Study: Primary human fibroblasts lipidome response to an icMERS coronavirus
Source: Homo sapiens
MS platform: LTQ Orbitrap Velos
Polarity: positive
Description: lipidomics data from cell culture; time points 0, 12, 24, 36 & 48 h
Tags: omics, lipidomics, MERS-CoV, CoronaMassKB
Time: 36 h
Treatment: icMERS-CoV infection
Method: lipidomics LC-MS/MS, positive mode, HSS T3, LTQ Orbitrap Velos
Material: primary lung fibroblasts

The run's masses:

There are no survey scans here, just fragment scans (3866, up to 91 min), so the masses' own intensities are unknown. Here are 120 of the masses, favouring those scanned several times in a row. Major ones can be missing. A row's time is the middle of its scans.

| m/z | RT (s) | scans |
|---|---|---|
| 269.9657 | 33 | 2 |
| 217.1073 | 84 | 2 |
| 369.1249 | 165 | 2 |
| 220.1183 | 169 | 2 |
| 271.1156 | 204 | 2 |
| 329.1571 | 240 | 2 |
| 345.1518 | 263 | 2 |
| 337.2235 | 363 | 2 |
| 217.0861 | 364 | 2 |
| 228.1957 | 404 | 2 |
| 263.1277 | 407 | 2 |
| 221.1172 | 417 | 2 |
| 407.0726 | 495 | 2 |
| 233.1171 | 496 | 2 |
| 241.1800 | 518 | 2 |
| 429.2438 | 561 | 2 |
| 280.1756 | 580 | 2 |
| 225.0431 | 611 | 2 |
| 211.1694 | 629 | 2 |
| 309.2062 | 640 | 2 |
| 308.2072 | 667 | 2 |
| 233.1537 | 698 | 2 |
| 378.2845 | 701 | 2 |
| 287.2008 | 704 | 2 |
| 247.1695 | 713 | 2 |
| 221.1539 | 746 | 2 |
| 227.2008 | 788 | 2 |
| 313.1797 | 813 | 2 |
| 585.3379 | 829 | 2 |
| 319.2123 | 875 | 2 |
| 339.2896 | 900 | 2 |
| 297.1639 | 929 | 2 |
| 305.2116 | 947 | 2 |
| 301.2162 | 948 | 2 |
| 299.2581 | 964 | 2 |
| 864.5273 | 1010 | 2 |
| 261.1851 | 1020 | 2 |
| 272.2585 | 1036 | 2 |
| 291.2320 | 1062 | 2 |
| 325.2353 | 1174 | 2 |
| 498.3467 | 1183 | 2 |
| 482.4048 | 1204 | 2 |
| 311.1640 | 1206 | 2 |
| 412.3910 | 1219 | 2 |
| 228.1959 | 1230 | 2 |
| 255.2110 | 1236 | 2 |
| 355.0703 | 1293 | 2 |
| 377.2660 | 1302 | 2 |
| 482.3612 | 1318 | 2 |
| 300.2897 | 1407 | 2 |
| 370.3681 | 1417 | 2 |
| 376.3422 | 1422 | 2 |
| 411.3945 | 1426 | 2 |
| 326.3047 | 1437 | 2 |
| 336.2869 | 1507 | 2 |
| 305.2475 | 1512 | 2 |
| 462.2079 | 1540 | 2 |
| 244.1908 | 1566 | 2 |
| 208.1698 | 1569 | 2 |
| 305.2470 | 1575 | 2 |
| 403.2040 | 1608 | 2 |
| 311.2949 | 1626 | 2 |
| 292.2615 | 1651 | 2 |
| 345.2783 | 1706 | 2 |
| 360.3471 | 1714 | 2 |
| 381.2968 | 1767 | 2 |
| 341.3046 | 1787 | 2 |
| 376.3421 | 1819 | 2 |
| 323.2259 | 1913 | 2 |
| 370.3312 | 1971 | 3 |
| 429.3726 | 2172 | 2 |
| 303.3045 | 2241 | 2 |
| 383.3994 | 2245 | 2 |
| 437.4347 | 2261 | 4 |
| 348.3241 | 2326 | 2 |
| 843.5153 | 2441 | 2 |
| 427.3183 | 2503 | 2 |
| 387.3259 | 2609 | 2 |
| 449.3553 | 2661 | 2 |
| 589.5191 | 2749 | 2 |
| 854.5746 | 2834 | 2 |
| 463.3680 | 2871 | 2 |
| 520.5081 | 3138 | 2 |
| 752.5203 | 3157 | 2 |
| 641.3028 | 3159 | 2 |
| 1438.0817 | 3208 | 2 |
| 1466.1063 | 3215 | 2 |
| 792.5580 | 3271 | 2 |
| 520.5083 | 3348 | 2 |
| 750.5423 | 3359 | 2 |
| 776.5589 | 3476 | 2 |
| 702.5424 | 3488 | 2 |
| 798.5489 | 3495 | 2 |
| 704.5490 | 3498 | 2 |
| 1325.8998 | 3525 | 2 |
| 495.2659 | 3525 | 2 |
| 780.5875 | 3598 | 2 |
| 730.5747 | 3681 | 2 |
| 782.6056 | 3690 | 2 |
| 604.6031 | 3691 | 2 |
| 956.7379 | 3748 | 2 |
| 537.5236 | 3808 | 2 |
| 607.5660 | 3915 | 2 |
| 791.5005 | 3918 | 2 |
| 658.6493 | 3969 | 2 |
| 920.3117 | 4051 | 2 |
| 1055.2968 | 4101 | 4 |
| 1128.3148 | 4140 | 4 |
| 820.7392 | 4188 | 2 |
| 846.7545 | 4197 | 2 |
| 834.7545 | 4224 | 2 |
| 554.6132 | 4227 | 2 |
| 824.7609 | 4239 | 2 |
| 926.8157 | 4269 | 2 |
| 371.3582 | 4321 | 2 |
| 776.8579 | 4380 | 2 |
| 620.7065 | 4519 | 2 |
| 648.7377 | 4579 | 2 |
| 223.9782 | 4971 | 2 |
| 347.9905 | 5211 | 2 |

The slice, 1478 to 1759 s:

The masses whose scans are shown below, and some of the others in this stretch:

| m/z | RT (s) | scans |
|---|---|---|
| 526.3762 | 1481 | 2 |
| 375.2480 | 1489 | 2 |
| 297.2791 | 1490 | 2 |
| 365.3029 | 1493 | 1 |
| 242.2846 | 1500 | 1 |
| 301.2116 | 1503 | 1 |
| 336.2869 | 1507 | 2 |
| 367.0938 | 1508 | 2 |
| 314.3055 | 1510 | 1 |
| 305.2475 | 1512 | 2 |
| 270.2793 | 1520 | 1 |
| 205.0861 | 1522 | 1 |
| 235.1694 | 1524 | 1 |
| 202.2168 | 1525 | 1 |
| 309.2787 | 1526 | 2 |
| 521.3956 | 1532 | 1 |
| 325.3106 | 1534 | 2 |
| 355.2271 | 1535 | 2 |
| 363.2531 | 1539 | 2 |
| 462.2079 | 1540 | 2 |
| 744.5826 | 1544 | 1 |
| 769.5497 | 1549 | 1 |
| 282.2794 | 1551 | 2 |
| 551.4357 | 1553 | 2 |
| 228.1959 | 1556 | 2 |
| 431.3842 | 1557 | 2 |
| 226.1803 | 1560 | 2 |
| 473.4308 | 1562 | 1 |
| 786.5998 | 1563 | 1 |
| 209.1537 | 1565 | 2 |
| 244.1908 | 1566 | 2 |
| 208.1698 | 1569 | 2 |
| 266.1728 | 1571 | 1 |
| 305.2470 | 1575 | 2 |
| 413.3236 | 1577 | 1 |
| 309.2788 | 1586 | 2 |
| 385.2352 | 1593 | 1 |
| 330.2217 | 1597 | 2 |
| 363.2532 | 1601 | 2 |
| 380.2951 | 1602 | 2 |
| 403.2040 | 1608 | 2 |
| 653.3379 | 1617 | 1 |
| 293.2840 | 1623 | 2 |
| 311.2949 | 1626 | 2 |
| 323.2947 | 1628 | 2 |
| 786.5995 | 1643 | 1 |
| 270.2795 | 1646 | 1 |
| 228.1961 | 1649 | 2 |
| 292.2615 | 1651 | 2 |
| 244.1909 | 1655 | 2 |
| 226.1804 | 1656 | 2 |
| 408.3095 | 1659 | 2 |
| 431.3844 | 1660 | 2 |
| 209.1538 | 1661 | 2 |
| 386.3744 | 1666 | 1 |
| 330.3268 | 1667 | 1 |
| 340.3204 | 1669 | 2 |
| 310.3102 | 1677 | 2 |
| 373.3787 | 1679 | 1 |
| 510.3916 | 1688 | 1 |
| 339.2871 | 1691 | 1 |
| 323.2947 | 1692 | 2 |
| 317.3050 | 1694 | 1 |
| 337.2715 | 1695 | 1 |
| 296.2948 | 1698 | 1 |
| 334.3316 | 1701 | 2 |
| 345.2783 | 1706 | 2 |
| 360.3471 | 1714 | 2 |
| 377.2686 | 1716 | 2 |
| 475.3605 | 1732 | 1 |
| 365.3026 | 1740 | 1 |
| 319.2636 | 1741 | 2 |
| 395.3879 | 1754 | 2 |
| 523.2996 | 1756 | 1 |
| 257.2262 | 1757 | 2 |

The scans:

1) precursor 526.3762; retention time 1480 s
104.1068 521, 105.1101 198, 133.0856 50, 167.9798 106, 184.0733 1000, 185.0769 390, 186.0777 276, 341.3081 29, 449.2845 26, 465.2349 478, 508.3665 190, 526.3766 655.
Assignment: Best ion formula, uncertain: C26H55NO7P+. The selected precursor is its M+2 isotope peak.

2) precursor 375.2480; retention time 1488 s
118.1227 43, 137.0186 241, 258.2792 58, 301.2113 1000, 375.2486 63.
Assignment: Ranked ion formulas (unconfirmed): C18H35N2O6+ 0.20.

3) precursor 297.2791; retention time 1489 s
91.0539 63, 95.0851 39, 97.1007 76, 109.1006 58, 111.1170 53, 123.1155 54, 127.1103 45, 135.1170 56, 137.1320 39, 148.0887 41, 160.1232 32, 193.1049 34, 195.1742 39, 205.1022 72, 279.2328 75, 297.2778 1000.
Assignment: Best ion formula, uncertain: C19H37O2+. (p = 0.88).
Peak formulas, by exact mass:
  m/z 91.0539 C7H7+
  m/z 95.0851 C7H11+
  m/z 97.1007 C7H13+
  m/z 109.1006 C8H13+
  m/z 111.1170 C8H15+
  m/z 135.1170 C10H15+
  m/z 137.1320 C10H17+
  m/z 195.1742 C13H23O+
  m/z 297.2778 C19H37O2+ precursor

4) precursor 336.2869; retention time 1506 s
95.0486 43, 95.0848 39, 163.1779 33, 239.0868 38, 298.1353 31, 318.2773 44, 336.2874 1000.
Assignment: [M+Na]+ of C19H39NO2; a weak lead is Heptadecanoyl Ethanolamide, CCCCCCCCCCCCCCCCC(=O)NCCO or something close to it. (p = 0.63). Likely class: Organonitrogen compounds. Another ion of the same compound would help confirm this.
Peak formulas, by exact mass:
  m/z 95.0486 C6H7O+
  m/z 95.0848 C7H11+
  m/z 318.2773 C19H37NNaO+
  m/z 336.2874 C19H39NNaO2+ precursor

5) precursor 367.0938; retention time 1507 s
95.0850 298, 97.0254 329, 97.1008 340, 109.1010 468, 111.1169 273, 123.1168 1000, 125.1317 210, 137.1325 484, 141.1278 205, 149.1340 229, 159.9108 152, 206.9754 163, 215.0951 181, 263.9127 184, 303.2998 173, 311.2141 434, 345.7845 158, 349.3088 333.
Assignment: Fragments with one fitting formula: 141.1278 C9H17O+, 137.1325 C10H17+, 125.1317 C9H17+, 123.1168 C9H15+, 111.1169 C8H15+, 109.1010 C8H13+, 97.1008 C7H13+, 95.0850 C7H11+.

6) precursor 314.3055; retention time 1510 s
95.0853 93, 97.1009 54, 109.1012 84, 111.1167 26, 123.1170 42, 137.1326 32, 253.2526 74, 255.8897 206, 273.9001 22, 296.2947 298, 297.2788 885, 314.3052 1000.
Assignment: Elutes with scan 4, and together they fit one molecule, C19H39NO2, as [M+Na]+ there and [M+H]+ here. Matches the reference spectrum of Heptadecanoyl Ethanolamide. Formula C19H39NO2, ion [M+H]+, structure CCCCCCCCCCCCCCCCC(=O)NCCO. Chain, branch and double-bond positions are not determined.
Peak formulas, by exact mass:
  m/z 95.0853 C7H11+
  m/z 97.1009 C7H13+
  m/z 109.1012 C8H13+
  m/z 111.1167 C8H15+
  m/z 123.1170 C9H15+
  m/z 253.2526 C17H33O+
  m/z 296.2947 C19H38NO+
  m/z 297.2788 C19H37O2+
  m/z 314.3052 C19H40NO2+ precursor

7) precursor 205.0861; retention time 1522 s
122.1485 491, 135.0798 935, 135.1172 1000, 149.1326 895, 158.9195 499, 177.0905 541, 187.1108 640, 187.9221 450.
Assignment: Best ion formula, uncertain: C12H13O3+. This spectrum alone may not be enough to confirm it.

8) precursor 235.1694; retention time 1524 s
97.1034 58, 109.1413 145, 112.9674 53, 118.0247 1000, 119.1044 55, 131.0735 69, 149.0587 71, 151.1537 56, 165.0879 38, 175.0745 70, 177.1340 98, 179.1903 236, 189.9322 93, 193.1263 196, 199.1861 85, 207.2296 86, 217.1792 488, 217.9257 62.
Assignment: Best ion formula, uncertain: C15H23O2+. A better scan would help confirm this. Much of the strong signal is not assigned to this ion.

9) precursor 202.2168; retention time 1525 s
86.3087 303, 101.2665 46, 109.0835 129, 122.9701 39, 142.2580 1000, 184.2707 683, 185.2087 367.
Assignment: Best ion formula, uncertain: C12H28NO+. Much of the strong signal is not assigned to this ion.

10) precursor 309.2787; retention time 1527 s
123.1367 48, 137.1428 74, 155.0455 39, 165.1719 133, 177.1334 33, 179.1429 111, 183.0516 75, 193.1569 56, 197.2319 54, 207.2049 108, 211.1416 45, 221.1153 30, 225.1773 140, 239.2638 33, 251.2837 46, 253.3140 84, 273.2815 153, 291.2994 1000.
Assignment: Best ion formula, uncertain: C20H37O2+. Much of the strong signal is not assigned to this ion.

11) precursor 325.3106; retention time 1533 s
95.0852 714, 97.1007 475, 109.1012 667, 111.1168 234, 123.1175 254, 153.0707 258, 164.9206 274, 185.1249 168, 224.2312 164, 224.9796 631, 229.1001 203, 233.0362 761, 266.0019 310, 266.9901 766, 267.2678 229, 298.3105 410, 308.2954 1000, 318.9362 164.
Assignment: Fragments with one fitting formula: 123.1175 C9H15+, 111.1168 C8H15+, 109.1012 C8H13+, 97.1007 C7H13+, 95.0852 C7H11+.

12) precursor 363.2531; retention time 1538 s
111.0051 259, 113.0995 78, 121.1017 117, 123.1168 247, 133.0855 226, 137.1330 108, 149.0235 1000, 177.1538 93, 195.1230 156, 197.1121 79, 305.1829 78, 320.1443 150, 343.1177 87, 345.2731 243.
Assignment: Best ion formula, uncertain: C22H35O4+. A better scan would help confirm this. (p = 0.71).
Peak formulas, by exact mass:
  m/z 121.1017 C9H13+
  m/z 123.1168 C9H15+
  m/z 137.1330 C10H17+
  m/z 149.0235 C8H5O3+

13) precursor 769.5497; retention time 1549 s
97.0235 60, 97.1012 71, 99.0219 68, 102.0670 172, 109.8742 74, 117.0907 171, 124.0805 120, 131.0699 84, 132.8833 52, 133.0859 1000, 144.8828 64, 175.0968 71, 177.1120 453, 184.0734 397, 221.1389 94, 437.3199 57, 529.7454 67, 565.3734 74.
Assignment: Fragments with one fitting formula: 133.0859 C6H13O3+, 117.0907 C6H13O2+, 97.1012 C7H13+. Possible markers: 133.0859 (polyethylene glycol unit).

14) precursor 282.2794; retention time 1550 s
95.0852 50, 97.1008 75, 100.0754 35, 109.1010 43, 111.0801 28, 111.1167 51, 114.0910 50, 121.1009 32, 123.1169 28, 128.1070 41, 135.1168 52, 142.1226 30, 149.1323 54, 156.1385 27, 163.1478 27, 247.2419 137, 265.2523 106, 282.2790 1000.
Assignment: A weak lead: FA 18:1 amide, C18H35NO, [M+H]+. (p = 0.53).
Peak formulas, by exact mass:
  m/z 95.0852 C7H11+
  m/z 97.1008 C7H13+
  m/z 100.0754 C5H10NO+
  m/z 109.1010 C8H13+
  m/z 111.0801 C7H11O+
  m/z 111.1167 C8H15+
  m/z 114.0910 C6H12NO+
  m/z 121.1009 C9H13+
  m/z 123.1169 C9H15+
  m/z 128.1070 C7H14NO+
  m/z 135.1168 C10H15+
  m/z 142.1226 C8H16NO+
  m/z 149.1323 C11H17+
  m/z 156.1385 C9H18NO+
  m/z 247.2419 C18H31+
  m/z 265.2523 C18H33O+
  m/z 282.2790 C18H36NO+ precursor

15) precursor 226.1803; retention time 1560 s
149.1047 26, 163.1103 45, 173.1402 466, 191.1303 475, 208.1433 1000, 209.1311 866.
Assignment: The ion is C13H24NO2+. A better scan would help confirm this. Much of the strong signal is not assigned to this ion.

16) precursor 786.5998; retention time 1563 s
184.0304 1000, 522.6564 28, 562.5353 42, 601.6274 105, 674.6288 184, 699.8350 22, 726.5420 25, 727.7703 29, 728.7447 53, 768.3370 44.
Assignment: Best ion formula, uncertain: C44H85NO8P+. (p = 0.82). Likely class: Glycerophospholipids.
Peak formulas, by exact mass:
  m/z 601.6274 C42H81O+

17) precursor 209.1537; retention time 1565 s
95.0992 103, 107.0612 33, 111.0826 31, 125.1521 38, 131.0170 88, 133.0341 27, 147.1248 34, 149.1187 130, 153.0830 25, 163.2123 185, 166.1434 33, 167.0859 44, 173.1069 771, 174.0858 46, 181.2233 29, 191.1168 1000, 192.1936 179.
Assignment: The ion is C13H21O2+. A better scan would help confirm this. Much of the strong signal is not assigned to this ion.

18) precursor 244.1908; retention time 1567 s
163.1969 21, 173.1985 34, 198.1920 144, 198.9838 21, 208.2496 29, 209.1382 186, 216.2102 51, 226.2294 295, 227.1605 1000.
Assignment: Best ion formula, uncertain: C13H26NO3+.

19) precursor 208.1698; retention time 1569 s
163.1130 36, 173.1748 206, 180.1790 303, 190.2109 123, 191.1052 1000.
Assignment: The ion is C13H22NO+. A better scan would help confirm this. Much of the strong signal is not assigned to this ion.

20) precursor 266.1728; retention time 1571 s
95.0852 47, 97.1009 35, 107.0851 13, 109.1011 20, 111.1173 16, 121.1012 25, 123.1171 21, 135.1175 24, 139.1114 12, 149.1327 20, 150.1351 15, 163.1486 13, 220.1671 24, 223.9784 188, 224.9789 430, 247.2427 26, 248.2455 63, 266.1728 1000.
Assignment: Best ion formula, uncertain: C13H25NNaO3+. Another ion of the same compound would help confirm this.

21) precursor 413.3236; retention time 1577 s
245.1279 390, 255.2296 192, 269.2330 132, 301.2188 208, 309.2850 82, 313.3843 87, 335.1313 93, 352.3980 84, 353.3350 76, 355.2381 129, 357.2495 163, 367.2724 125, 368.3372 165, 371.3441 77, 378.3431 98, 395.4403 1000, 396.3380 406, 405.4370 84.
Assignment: Best ion formula, uncertain: C22H46NaO5+. Another ion of the same compound would help confirm this.

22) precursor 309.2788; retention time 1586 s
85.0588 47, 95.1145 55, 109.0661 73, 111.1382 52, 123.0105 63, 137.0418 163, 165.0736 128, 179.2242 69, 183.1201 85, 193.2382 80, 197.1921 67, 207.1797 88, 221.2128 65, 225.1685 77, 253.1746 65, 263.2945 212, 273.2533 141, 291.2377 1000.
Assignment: Best ion formula, uncertain: C20H37O2+. Much of the strong signal is not assigned to this ion.

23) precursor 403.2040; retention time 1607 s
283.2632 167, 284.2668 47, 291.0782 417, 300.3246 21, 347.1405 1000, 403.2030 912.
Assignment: Best ion formula, uncertain: C23H32O4P+. (p = 0.60).
Chance of each structure for C23H31O4P [M+H]+:
  Cc1cc2c(c(C(C)(C)C)c1)OP(=O)(O)Oc1c(cc(C)cc1C(C)(C)C)C2: 0.16
  something else: 0.84
Peak formulas, by exact mass:
  m/z 291.0782 C15H16O4P+
  m/z 347.1405 C19H24O4P+
  m/z 403.2030 C23H32O4P+ precursor

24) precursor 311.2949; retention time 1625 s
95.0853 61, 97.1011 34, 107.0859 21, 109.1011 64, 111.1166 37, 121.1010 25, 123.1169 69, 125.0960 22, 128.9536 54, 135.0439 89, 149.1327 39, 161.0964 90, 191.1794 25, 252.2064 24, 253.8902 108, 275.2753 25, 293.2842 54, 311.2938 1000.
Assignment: Likely formula C20H38O2 ([M+H]+, ion C20H39O2+). (p = 0.75).
Peak formulas, by exact mass:
  m/z 95.0853 C7H11+
  m/z 97.1011 C7H13+
  m/z 107.0859 C8H11+
  m/z 109.1011 C8H13+
  m/z 111.1166 C8H15+
  m/z 121.1010 C9H13+
  m/z 123.1169 C9H15+
  m/z 125.0960 C8H13O+
  m/z 149.1327 C11H17+
  m/z 293.2842 C20H37O+
  m/z 311.2938 C20H39O2+ precursor

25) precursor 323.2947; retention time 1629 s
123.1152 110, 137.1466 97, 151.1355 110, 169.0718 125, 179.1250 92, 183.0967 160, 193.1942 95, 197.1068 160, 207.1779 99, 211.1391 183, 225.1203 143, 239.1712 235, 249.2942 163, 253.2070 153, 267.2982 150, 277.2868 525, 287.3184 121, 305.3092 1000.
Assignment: The ion is C21H39O2+. A better scan would help confirm this. Much of the strong signal is not assigned to this ion.

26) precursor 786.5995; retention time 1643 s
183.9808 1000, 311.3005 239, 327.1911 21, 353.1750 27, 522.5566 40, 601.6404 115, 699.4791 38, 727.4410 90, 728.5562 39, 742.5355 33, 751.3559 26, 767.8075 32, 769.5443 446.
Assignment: Best ion formula, uncertain: C44H85NO8P+.

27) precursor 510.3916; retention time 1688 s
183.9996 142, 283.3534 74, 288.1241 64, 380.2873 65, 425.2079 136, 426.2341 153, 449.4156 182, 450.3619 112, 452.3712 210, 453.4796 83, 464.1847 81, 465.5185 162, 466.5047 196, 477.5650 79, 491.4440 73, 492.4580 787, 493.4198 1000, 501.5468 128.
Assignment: Best ion formula, uncertain: C26H57NO6P+. Much of the strong signal is not assigned to this ion.

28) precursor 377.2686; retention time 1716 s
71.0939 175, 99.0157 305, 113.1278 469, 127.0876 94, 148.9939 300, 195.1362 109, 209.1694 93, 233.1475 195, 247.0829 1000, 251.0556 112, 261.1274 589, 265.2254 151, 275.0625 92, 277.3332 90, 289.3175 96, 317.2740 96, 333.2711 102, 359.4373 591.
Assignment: Best ion formula, uncertain: C23H37O4+. A better scan would help confirm this. Much of the strong signal is not assigned to this ion.

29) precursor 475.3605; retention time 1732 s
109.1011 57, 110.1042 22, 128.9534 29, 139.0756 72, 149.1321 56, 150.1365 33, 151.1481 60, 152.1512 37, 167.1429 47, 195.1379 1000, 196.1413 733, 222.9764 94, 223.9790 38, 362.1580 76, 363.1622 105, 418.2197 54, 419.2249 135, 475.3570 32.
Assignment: Fragments with one fitting formula: 151.1481 C11H19+, 149.1321 C11H17+, 139.0756 C8H11O2+, 109.1011 C8H13+.

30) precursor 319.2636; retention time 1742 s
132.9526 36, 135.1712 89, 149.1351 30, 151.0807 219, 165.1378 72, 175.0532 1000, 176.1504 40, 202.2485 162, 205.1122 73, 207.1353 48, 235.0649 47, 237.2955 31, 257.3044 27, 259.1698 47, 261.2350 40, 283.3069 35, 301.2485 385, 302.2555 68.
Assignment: Best ion formula, uncertain: C21H35O2+.

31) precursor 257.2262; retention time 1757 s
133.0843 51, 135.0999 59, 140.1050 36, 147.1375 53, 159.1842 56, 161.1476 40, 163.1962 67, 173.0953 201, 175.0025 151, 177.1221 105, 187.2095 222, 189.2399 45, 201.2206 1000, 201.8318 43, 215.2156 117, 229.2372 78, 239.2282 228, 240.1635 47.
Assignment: The ion is C19H29+. A better scan would help confirm this. Much of the strong signal is not assigned to this ion.

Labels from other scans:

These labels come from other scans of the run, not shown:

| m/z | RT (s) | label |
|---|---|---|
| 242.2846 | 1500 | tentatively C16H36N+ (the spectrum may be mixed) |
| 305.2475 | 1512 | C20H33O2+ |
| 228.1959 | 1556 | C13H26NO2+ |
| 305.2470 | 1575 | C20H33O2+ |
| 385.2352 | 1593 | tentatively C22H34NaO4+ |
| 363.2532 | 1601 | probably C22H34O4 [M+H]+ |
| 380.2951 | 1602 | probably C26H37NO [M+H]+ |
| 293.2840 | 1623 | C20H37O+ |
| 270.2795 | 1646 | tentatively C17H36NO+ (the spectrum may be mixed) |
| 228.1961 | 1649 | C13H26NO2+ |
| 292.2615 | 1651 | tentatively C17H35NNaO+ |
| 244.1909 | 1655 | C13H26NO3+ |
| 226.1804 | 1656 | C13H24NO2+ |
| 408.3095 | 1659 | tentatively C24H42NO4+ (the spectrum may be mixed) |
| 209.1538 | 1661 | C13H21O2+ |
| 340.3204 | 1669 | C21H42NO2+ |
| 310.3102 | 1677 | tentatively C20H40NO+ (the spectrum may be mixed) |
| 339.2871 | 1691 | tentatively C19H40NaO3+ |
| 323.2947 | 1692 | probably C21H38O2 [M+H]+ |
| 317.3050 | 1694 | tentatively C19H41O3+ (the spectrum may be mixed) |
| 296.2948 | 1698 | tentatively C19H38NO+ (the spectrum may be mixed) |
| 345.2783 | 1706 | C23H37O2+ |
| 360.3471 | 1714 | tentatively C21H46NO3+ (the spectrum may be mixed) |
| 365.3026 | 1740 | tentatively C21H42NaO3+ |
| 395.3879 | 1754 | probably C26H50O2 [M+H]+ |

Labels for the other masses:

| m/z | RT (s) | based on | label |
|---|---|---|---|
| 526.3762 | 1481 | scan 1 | perhaps an isotope peak of C26H55NO7P+ |
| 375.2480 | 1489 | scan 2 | not assigned |
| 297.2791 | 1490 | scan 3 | tentatively C19H37O2+ |
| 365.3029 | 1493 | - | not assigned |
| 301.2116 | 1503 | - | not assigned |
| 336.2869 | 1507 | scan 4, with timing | probably [M+Na]+ of the molecule that gives 314.3055 (putatively Heptadecanoyl Ethanolamide or an isomer) |
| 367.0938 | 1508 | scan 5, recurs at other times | not assigned (perhaps background, or a peak's tail) |
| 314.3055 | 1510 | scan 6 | putatively Heptadecanoyl Ethanolamide or an isomer, C19H39NO2 [M+H]+ |
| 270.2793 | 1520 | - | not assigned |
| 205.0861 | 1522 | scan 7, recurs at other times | tentatively C12H13O3+ (perhaps background, or a peak's tail) |
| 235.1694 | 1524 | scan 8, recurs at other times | tentatively C15H23O2+ (the spectrum may be mixed) (perhaps background, or a peak's tail) |
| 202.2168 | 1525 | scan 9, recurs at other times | tentatively C12H28NO+ (the spectrum may be mixed) (perhaps background, or a peak's tail) |
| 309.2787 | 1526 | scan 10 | tentatively C20H37O2+ (the spectrum may be mixed) |
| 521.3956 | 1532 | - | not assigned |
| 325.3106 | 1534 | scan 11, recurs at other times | not assigned (perhaps background, or a peak's tail) |
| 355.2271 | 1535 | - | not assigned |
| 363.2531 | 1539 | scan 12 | tentatively C22H35O4+ |
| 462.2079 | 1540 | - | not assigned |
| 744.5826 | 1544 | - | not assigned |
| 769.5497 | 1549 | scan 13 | not assigned |
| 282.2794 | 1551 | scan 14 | tentatively FA 18:1 amide, C18H35NO [M+H]+, usually a lab contaminant |
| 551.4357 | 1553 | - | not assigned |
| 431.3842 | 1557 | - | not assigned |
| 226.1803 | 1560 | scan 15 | probably C13H24NO2+ (the spectrum may be mixed) |
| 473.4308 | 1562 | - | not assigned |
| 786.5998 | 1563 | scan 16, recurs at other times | tentatively C44H85NO8P+ (perhaps background, or a peak's tail) |
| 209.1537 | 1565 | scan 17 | probably C13H21O2+ (the spectrum may be mixed) |
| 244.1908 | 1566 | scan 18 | tentatively C13H26NO3+ |
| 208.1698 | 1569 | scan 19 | probably C13H22NO+ (the spectrum may be mixed) |
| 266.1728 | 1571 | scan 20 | tentatively C13H25NNaO3+ |
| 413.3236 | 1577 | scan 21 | tentatively C22H46NaO5+ |
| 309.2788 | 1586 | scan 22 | tentatively C20H37O2+ (the spectrum may be mixed) |
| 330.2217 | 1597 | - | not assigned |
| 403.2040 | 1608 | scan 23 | tentatively C23H32O4P+ |
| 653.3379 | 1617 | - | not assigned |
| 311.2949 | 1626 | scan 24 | probably C20H38O2 [M+H]+ |
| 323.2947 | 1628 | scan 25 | probably C21H39O2+ (the spectrum may be mixed) |
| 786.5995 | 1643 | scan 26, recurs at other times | tentatively C44H85NO8P+ (perhaps background, or a peak's tail) |
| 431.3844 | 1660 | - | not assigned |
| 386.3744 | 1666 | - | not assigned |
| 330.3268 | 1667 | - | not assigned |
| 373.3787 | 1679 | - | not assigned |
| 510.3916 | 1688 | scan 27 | tentatively C26H57NO6P+ (the spectrum may be mixed) |
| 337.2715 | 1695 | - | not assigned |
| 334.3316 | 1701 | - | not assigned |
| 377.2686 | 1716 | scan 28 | tentatively C23H37O4+ (the spectrum may be mixed) |
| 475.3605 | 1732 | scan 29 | not assigned |
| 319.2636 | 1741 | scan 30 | tentatively C21H35O2+ |
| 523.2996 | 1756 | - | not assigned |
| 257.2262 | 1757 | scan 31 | probably C19H29+ (the spectrum may be mixed) |

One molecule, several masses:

- At 1510 s, 2 masses probably come from one molecule, putatively Heptadecanoyl Ethanolamide or an isomer (C19H39NO2): 314.3055 [M+H]+ and 336.2869 [M+Na]+.